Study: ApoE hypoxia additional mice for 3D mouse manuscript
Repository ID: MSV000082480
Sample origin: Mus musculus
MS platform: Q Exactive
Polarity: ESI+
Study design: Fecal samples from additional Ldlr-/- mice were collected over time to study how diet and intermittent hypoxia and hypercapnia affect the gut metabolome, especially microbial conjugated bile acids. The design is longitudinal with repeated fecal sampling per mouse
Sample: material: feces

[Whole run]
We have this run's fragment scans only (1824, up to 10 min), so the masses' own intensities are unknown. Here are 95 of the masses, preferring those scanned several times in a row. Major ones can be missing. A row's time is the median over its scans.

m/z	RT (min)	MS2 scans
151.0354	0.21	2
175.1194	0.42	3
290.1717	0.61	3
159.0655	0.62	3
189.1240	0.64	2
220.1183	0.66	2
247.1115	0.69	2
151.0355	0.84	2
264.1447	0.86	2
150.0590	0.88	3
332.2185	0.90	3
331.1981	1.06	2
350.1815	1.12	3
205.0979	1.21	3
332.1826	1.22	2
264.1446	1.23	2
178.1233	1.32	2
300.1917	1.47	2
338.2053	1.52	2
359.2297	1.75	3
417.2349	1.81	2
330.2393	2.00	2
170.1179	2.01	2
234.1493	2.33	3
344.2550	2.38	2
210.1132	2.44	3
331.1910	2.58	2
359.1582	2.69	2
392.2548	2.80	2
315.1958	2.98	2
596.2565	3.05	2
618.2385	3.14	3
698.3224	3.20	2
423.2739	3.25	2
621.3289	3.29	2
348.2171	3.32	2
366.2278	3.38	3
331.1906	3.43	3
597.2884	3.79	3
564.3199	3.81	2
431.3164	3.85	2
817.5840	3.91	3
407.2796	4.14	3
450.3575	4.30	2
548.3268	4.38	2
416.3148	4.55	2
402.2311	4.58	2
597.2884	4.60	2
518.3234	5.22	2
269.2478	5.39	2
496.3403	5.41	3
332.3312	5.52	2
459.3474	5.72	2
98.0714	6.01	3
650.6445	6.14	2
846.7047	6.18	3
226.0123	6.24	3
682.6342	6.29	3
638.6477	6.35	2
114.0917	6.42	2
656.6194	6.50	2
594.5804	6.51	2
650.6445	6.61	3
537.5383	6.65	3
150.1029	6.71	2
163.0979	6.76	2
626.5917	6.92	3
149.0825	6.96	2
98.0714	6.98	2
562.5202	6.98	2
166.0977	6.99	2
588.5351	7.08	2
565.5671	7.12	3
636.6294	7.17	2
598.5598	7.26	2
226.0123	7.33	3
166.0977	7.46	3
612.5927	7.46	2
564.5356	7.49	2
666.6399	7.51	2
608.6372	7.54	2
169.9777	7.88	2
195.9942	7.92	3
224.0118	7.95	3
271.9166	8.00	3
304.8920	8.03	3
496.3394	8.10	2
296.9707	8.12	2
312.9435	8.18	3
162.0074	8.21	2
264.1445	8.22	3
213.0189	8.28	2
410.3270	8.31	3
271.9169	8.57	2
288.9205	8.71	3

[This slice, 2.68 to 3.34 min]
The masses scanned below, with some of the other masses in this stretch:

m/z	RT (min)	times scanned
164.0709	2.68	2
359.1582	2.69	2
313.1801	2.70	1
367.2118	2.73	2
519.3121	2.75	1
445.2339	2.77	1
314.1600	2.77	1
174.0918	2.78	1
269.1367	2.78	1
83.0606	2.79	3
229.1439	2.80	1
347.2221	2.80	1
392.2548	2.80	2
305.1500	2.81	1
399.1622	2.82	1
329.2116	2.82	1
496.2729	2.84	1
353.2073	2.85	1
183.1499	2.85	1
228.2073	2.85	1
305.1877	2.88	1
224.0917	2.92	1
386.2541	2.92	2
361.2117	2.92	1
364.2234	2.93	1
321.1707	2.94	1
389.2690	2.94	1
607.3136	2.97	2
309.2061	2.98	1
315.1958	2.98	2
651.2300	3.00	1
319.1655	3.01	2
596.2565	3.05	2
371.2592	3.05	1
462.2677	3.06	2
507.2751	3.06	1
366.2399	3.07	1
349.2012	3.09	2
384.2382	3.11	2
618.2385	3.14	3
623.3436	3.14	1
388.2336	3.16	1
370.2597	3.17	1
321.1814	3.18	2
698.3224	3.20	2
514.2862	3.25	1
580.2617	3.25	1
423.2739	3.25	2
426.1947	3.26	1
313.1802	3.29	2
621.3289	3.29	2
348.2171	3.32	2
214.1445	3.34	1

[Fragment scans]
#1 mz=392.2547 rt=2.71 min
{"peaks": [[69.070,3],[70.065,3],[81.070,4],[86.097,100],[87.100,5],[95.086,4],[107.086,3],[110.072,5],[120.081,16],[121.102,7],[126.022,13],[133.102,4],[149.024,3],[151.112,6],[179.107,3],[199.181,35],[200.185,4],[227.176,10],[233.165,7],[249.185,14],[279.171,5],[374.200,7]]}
Tentatively Leu-Leu-Phe, CC(C)CC(N)C(=O)NC(CC(C)C)C(=O)NC(Cc1ccccc1)C(=O)O or a related isomer (C21H33N3O4, [M+H]+). Class: Polypeptides.
Peak formulas, by exact mass:
- m/z 86.097 C5H12N+
- m/z 110.072 C5H8N3+
- m/z 120.081 C8H10N+
- m/z 121.102 C9H13+
- m/z 133.102 C10H13+
- m/z 151.112 C10H15O+
- m/z 199.181 C11H23N2O+
- m/z 227.176 C12H23N2O2+
- m/z 233.165 C14H21N2O+
- m/z 249.185 C16H25O2+
- m/z 279.171 C15H23N2O3+
Candidates for C21H33N3O4 [M+H]+, with the chance of each:
- Leu-Leu-Phe, CC(C)CC(N)C(=O)NC(CC(C)C)C(=O)NC(Cc1ccccc1)C(=O)O (15%)
- Leu-Ile-Phe, CCC(C)C(NC(=O)C(N)CC(C)C)C(=O)NC(Cc1ccccc1)C(=O)O (3%)
- other (82%)

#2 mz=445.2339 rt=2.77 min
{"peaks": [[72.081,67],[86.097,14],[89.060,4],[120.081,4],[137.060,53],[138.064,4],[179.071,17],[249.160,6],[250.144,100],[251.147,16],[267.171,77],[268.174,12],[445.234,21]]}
Tentatively JBIR-94, COc1cc(CCC(=O)NCCCCNC(=O)CCc2ccc(O)c(OC)c2)ccc1O (C24H32N2O6, [M+H]+). Class: Phenols.
Peak formulas, by exact mass:
- m/z 72.081 C4H10N+
- m/z 86.097 C5H12N+
- m/z 137.060 C8H9O2+
- m/z 179.071 C10H11O3+
- m/z 249.160 C14H21N2O2+
- m/z 250.144 C14H20NO3+
- m/z 267.171 C14H23N2O3+
- m/z 445.234 C24H33N2O6+ precursor
Candidates for C24H32N2O6 [M+H]+, with the chance of each:
- JBIR-94, COc1cc(CCC(=O)NCCCCNC(=O)CCc2ccc(O)c(OC)c2)ccc1O (69%)
- other (31%)

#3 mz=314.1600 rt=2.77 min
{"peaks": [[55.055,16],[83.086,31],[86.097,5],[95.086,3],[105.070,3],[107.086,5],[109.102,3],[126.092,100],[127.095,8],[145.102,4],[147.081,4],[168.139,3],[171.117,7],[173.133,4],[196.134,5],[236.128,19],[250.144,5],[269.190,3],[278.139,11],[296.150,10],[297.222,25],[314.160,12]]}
The ion is C15H24NO6+. This scan alone may not settle the call.
Peak formulas, by exact mass:
- m/z 55.055 C4H7+
- m/z 83.086 C6H11+
- m/z 86.097 C5H12N+
- m/z 107.086 C8H11+
- m/z 126.092 C7H12NO+
- m/z 171.117 C13H15+
- m/z 196.134 C11H18NO2+
- m/z 236.128 C13H18NO3+ (C2H6O3 lost)
- m/z 250.144 C14H20NO3+ (CH2O2 + H2O lost)
- m/z 278.139 C15H20NO4+ (2 H2O lost)
- m/z 296.150 C15H22NO5+ (H2O lost)
- m/z 314.160 C15H24NO6+ precursor

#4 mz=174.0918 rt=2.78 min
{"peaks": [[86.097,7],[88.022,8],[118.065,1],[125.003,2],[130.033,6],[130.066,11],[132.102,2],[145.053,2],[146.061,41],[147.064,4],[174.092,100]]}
Ion formula probably C11H12NO+. This spectrum alone may not be enough to confirm it.
Peak formulas, by exact mass:
- m/z 130.066 C9H8N+ (C2H4O lost)
- m/z 146.061 C9H8NO+ (C2H4 lost)
- m/z 174.092 C11H12NO+ precursor

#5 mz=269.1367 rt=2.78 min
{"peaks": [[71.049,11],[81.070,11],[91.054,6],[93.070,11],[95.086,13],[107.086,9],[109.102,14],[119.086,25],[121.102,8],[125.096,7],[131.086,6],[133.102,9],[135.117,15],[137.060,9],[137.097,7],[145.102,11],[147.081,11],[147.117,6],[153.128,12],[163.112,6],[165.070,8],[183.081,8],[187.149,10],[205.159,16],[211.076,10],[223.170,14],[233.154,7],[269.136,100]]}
Ion formula probably C12H22NaO5+.
Peak formulas, by exact mass:
- m/z 71.049 C4H7O+
- m/z 81.070 C6H9+
- m/z 91.054 C7H7+
- m/z 93.070 C7H9+
- m/z 95.086 C7H11+
- m/z 107.086 C8H11+
- m/z 109.102 C8H13+
- m/z 119.086 C9H11+
- m/z 121.102 C9H13+
- m/z 125.096 C8H13O+
- m/z 131.086 C10H11+
- m/z 133.102 C10H13+
- m/z 135.117 C10H15+
- m/z 137.060 C8H9O2+
- m/z 137.097 C9H13O+
- m/z 145.102 C11H13+
- m/z 147.081 C10H11O+
- m/z 147.117 C11H15+
- m/z 153.128 C10H17O+
- m/z 163.112 C11H15O+
- m/z 269.136 C12H22NaO5+ precursor

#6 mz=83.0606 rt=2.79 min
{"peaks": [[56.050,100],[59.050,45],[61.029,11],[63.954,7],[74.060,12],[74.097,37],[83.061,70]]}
Tentatively Fomepizole, Cc1cn[nH]c1 (C4H6N2, [M+H]+).

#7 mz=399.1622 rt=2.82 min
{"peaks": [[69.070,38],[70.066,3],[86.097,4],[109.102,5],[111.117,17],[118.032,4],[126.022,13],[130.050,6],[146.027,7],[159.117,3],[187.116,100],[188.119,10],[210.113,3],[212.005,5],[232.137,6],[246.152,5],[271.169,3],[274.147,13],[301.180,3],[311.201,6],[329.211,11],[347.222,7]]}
By mass alone: 130.050 C5H8NO3+, 111.117 C8H15+, 69.070 C5H9+.

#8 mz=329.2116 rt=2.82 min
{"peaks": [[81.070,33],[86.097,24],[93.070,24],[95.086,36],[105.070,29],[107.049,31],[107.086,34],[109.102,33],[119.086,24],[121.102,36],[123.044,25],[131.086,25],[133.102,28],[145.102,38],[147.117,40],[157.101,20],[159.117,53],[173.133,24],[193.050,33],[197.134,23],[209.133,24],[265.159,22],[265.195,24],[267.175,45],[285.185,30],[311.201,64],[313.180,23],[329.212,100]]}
Precursor loses H2O to 311.201, CH2O2 + H2O to 265.195. By mass alone: 173.133 C13H17+, 159.117 C12H15+, 157.101 C12H13+, 147.117 C11H15+, 145.102 C11H13+, 133.102 C10H13+, 131.086 C10H11+, 123.044 C7H7O2+, 121.102 C9H13+, 119.086 C9H11+, 109.102 C8H13+, 107.086 C8H11+, 107.049 C7H7O+, 105.070 C8H9+, 95.086 C7H11+, 93.070 C7H9+, 86.097 C5H12N+, 81.070 C6H9+. Commonly read as 86.097 (leucine or isoleucine immonium), though other structures fit.

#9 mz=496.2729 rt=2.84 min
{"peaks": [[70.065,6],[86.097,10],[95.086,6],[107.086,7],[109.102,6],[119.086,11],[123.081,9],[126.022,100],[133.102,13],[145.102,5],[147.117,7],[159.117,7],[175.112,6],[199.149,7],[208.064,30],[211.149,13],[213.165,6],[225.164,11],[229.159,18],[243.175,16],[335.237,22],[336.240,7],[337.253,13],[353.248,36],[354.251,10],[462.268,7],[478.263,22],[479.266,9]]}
The ion is C26H42NO6S+. Class: Steroids and steroid derivatives.
Peak formulas, by exact mass:
- m/z 70.065 C4H8N+
- m/z 86.097 C5H12N+
- m/z 95.086 C7H11+
- m/z 107.086 C8H11+
- m/z 109.102 C8H13+
- m/z 119.086 C9H11+
- m/z 123.081 C8H11O+
- m/z 126.022 C2H8NO3S+
- m/z 133.102 C10H13+
- m/z 145.102 C11H13+
- m/z 147.117 C11H15+
- m/z 159.117 C12H15+
- m/z 175.112 C12H15O+
- m/z 199.149 C15H19+
- m/z 208.064 C7H14NO4S+
- m/z 211.149 C16H19+
- m/z 213.165 C16H21+
- m/z 225.164 C17H21+
- m/z 229.159 C16H21O+
- m/z 243.175 C17H23O+
- m/z 335.237 C24H31O+
- m/z 337.253 C24H33O+
- m/z 353.248 C24H33O2+
- m/z 478.263 C26H40NO5S+ (H2O lost)
Candidates, with the chance of each:
- CC(CCC(=O)NCCS(=O)(=O)O)C1CCC2C3CCC4CC(=O)CCC4(C)C3=CC(O)C12C as [M+H]+ (in silico) (10%)
- CC(CCC(=O)NCCS(=O)(=O)O)C1CCC2C3C(O)CC4CC(=O)CCC4(C)C3CC(O)C12C as [M+H-H2O]+ (9%)
- other (81%)

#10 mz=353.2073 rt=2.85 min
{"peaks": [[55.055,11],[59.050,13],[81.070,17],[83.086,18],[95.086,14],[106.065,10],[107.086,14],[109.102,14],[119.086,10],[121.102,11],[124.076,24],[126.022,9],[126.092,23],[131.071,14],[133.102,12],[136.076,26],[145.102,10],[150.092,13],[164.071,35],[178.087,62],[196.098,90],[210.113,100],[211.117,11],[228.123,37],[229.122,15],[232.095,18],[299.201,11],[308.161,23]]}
Tentative formulas, best first: C18H29N2O5+, score 0.50. By mass alone: 150.092 C9H12NO+, 145.102 C11H13+, 136.076 C8H10NO+, 133.102 C10H13+, 131.071 C6H11O3+, 126.092 C7H12NO+, 124.076 C7H10NO+, 121.102 C9H13+, 119.086 C9H11+, 109.102 C8H13+, 107.086 C8H11+, 106.065 C7H8N+, 95.086 C7H11+, 83.086 C6H11+, 81.070 C6H9+, 59.050 C3H7O+, 55.055 C4H7+. Commonly read as 136.076 (tyrosine immonium), though other structures fit.

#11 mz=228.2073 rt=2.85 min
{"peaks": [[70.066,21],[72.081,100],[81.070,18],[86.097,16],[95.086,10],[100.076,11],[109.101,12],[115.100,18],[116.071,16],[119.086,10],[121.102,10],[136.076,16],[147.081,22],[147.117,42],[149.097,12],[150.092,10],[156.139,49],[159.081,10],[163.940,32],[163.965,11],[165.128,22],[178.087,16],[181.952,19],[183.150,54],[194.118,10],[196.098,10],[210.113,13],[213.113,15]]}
Ion formula probably C12H26N3O+. This spectrum alone may not be enough to confirm it.
Peak formulas, by exact mass:
- m/z 70.066 C4H8N+
- m/z 72.081 C4H10N+
- m/z 81.070 C6H9+
- m/z 86.097 C5H12N+
- m/z 95.086 C7H11+
- m/z 100.076 C5H10NO+
- m/z 109.101 C8H13+
- m/z 119.086 C9H11+
- m/z 121.102 C9H13+
- m/z 156.139 C9H18NO+ (C3H8N2 lost)
- m/z 183.150 C10H19N2O+ (C2H7N lost)

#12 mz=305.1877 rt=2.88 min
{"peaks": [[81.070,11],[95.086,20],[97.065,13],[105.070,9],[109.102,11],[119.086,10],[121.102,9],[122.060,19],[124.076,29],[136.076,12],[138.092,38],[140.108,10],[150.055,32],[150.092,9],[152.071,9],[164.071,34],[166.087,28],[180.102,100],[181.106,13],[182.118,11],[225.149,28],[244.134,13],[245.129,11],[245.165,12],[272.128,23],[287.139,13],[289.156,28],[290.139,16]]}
By mass alone: 152.071 C8H10NO2+, 150.092 C9H12NO+, 140.108 C8H14NO+, 138.092 C8H12NO+, 136.076 C8H10NO+, 124.076 C7H10NO+, 122.060 C7H8NO+, 121.102 C9H13+, 119.086 C9H11+, 109.102 C8H13+, 105.070 C8H9+, 97.065 C6H9O+, 95.086 C7H11+, 81.070 C6H9+.

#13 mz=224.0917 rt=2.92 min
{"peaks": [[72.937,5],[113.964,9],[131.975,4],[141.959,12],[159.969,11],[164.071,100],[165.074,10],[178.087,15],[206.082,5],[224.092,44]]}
Ion formula probably C11H14NO4+. This spectrum alone may not be enough to confirm it.
Peak formulas, by exact mass:
- m/z 164.071 C9H10NO2+ (C2H4O2 lost)
- m/z 178.087 C10H12NO2+ (CH2O2 lost)
- m/z 206.082 C11H12NO3+ (H2O lost)
- m/z 224.092 C11H14NO4+ precursor

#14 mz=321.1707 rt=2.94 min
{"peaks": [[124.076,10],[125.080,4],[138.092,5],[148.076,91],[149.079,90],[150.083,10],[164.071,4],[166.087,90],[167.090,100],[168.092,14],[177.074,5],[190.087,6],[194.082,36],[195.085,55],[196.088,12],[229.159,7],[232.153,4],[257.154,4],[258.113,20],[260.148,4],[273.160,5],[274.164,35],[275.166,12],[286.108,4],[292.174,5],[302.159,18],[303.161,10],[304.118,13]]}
Ion formula probably C18H25O5+. This scan alone may not settle the call. Some main peaks are unassigned, so the spectrum may be mixed.

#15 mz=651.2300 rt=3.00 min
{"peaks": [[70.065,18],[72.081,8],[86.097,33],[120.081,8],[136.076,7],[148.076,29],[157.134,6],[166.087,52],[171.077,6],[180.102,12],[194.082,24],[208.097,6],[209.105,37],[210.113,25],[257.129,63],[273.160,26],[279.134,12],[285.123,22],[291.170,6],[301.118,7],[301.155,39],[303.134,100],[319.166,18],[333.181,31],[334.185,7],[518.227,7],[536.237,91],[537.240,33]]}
By mass alone: 171.077 C7H11N2O3+, 157.134 C8H17N2O+, 136.076 C8H10NO+, 120.081 C8H10N+, 86.097 C5H12N+, 72.081 C4H10N+, 70.065 C4H8N+. Commonly read as 86.097 (leucine or isoleucine immonium), 70.065 (proline immonium), though other structures fit.

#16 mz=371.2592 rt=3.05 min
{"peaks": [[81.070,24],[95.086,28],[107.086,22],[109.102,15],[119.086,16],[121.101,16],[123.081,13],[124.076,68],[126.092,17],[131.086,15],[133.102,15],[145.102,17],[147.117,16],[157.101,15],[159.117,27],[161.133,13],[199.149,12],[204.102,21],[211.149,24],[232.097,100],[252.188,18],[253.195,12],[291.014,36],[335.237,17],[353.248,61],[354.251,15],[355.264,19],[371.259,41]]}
By mass alone: 161.133 C12H17+, 159.117 C12H15+, 157.101 C12H13+, 147.117 C11H15+, 145.102 C11H13+, 133.102 C10H13+, 131.086 C10H11+, 126.092 C7H12NO+, 124.076 C7H10NO+, 123.081 C8H11O+, 121.101 C9H13+, 119.086 C9H11+, 109.102 C8H13+, 107.086 C8H11+, 95.086 C7H11+, 81.070 C6H9+.

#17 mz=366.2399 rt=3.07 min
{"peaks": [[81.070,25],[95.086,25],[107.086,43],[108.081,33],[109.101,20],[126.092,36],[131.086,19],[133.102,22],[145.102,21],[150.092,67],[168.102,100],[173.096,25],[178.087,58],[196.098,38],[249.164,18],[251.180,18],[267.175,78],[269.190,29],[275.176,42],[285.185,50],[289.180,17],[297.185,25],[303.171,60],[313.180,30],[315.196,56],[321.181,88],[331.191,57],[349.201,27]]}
Probably not a sample metabolite as such: calcium adduct ion, CaC15H38N2O5+.

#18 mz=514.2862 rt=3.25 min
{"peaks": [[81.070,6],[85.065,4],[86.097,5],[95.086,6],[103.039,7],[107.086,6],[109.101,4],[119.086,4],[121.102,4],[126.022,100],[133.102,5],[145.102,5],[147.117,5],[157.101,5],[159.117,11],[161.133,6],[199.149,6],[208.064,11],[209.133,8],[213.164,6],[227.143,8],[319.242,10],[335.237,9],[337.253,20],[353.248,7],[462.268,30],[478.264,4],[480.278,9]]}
Likely formula C26H43NO7S ([M+H]+, ion C26H44NO7S+). Class: Steroids and steroid derivatives.
Peak formulas, by exact mass:
- m/z 81.070 C6H9+
- m/z 85.065 C5H9O+
- m/z 86.097 C5H12N+
- m/z 95.086 C7H11+
- m/z 103.039 C4H7O3+
- m/z 107.086 C8H11+
- m/z 109.101 C8H13+
- m/z 119.086 C9H11+
- m/z 121.102 C9H13+
- m/z 126.022 C2H8NO3S+
- m/z 133.102 C10H13+
- m/z 145.102 C11H13+
- m/z 147.117 C11H15+
- m/z 157.101 C12H13+
- m/z 159.117 C12H15+
- m/z 161.133 C12H17+
- m/z 199.149 C15H19+
- m/z 208.064 C7H14NO4S+
- m/z 209.133 C16H17+
- m/z 213.164 C16H21+
- m/z 227.143 C16H19O+
- m/z 319.242 C24H31+
- m/z 335.237 C24H31O+
- m/z 337.253 C24H33O+
- m/z 353.248 C24H33O2+
- m/z 478.264 C26H40NO5S+ (2 H2O lost)
Candidates for C26H43NO7S [M+H]+, with the chance of each:
- 7-oxo-taurodeoxycholate, CC(CCC(=O)NCCS(=O)(=O)O)C1CCC2C3C(=O)CC4CC(O)CCC4(C)C3CC(O)C12C (11%)
- CC(CCC(=O)NCCS(=O)(=O)O)C1CCC2C3C(=O)C(O)C4CC(O)CCC4(C)C3CCC12C (in silico) (6%)
- other (83%)

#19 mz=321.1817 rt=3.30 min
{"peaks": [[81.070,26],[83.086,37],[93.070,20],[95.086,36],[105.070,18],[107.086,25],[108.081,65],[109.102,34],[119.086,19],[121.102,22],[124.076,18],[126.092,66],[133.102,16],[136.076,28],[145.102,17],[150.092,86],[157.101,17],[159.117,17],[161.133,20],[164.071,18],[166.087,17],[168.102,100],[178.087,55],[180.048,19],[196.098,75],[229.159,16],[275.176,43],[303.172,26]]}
Ion formula probably C17H25N2O4+. This spectrum alone may not be enough to confirm it.
Peak formulas, by exact mass:
- m/z 81.070 C6H9+
- m/z 83.086 C6H11+
- m/z 93.070 C7H9+
- m/z 95.086 C7H11+
- m/z 105.070 C8H9+
- m/z 107.086 C8H11+
- m/z 108.081 C7H10N+
- m/z 109.102 C8H13+
- m/z 119.086 C9H11+
- m/z 121.102 C9H13+
- m/z 124.076 C7H10NO+
- m/z 126.092 C7H12NO+
- m/z 133.102 C10H13+
- m/z 136.076 C8H10NO+
- m/z 145.102 C11H13+
- m/z 150.092 C9H12NO+
- m/z 157.101 C12H13+
- m/z 159.117 C12H15+
- m/z 161.133 C12H17+
- m/z 164.071 C9H10NO2+
- m/z 166.087 C9H12NO2+
- m/z 168.102 C9H14NO2+
- m/z 178.087 C10H12NO2+
- m/z 196.098 C10H14NO3+
- m/z 229.159 C16H21O+ (CH4N2O3 lost)
- m/z 275.176 C16H23N2O2+ (CH2O2 lost)
- m/z 303.172 C17H23N2O3+ (H2O lost)

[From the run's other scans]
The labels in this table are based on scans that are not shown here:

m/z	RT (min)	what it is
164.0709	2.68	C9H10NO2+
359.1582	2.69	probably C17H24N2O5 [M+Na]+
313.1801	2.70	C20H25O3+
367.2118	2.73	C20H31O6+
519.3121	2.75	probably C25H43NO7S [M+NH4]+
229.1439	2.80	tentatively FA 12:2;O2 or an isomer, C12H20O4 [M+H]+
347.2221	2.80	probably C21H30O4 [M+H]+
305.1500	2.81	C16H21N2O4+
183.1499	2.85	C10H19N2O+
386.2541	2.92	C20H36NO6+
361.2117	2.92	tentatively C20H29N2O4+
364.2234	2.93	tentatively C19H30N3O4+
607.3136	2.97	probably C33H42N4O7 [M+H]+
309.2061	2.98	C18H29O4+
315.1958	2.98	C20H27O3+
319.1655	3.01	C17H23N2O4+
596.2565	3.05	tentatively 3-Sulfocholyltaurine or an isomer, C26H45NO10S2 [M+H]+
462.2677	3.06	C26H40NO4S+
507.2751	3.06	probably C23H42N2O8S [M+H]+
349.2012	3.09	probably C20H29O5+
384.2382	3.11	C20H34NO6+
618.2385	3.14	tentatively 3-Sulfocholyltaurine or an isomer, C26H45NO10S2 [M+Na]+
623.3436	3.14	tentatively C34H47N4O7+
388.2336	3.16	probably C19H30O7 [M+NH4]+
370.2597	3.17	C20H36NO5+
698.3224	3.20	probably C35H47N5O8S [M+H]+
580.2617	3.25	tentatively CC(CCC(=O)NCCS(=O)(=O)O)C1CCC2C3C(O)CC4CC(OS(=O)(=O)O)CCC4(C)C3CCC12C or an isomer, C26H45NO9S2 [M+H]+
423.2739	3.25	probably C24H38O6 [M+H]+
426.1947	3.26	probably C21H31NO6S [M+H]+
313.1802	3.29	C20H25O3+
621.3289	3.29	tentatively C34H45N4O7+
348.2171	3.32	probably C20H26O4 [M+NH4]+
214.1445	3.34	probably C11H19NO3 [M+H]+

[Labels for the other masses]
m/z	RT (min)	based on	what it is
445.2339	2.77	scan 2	tentatively JBIR-94, C24H32N2O6 [M+H]+
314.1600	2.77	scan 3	probably C15H24NO6+
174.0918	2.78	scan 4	tentatively C11H12NO+
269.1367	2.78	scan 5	tentatively C12H22NaO5+
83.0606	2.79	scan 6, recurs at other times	tentatively Fomepizole, C4H6N2 [M+H]+ (perhaps background, or a peak's tail)
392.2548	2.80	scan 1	tentatively Leu-Leu-Phe or an isomer, C21H33N3O4 [M+H]+
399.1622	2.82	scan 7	unknown
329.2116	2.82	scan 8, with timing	probably [M+H-H2O]+ of the molecule that gives 347.2221 (C21H30O4)
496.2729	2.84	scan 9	C26H42NO6S+
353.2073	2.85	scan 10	unknown
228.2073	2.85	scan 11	tentatively C12H26N3O+
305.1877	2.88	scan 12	unknown
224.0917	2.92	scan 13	tentatively C11H14NO4+
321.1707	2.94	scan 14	tentatively C18H25O5+ (the spectrum may be mixed)
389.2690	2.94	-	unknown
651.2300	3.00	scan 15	unknown
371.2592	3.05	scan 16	unknown
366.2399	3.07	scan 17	probably a calcium adduct ion
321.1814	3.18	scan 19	tentatively C17H25N2O4+
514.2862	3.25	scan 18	probably C26H43NO7S [M+H]+

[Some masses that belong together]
- At 2.80 min, 2 masses probably come from one molecule, C21H30O4: 347.2221 [M+H]+ and 329.2116 [M+H-H2O]+.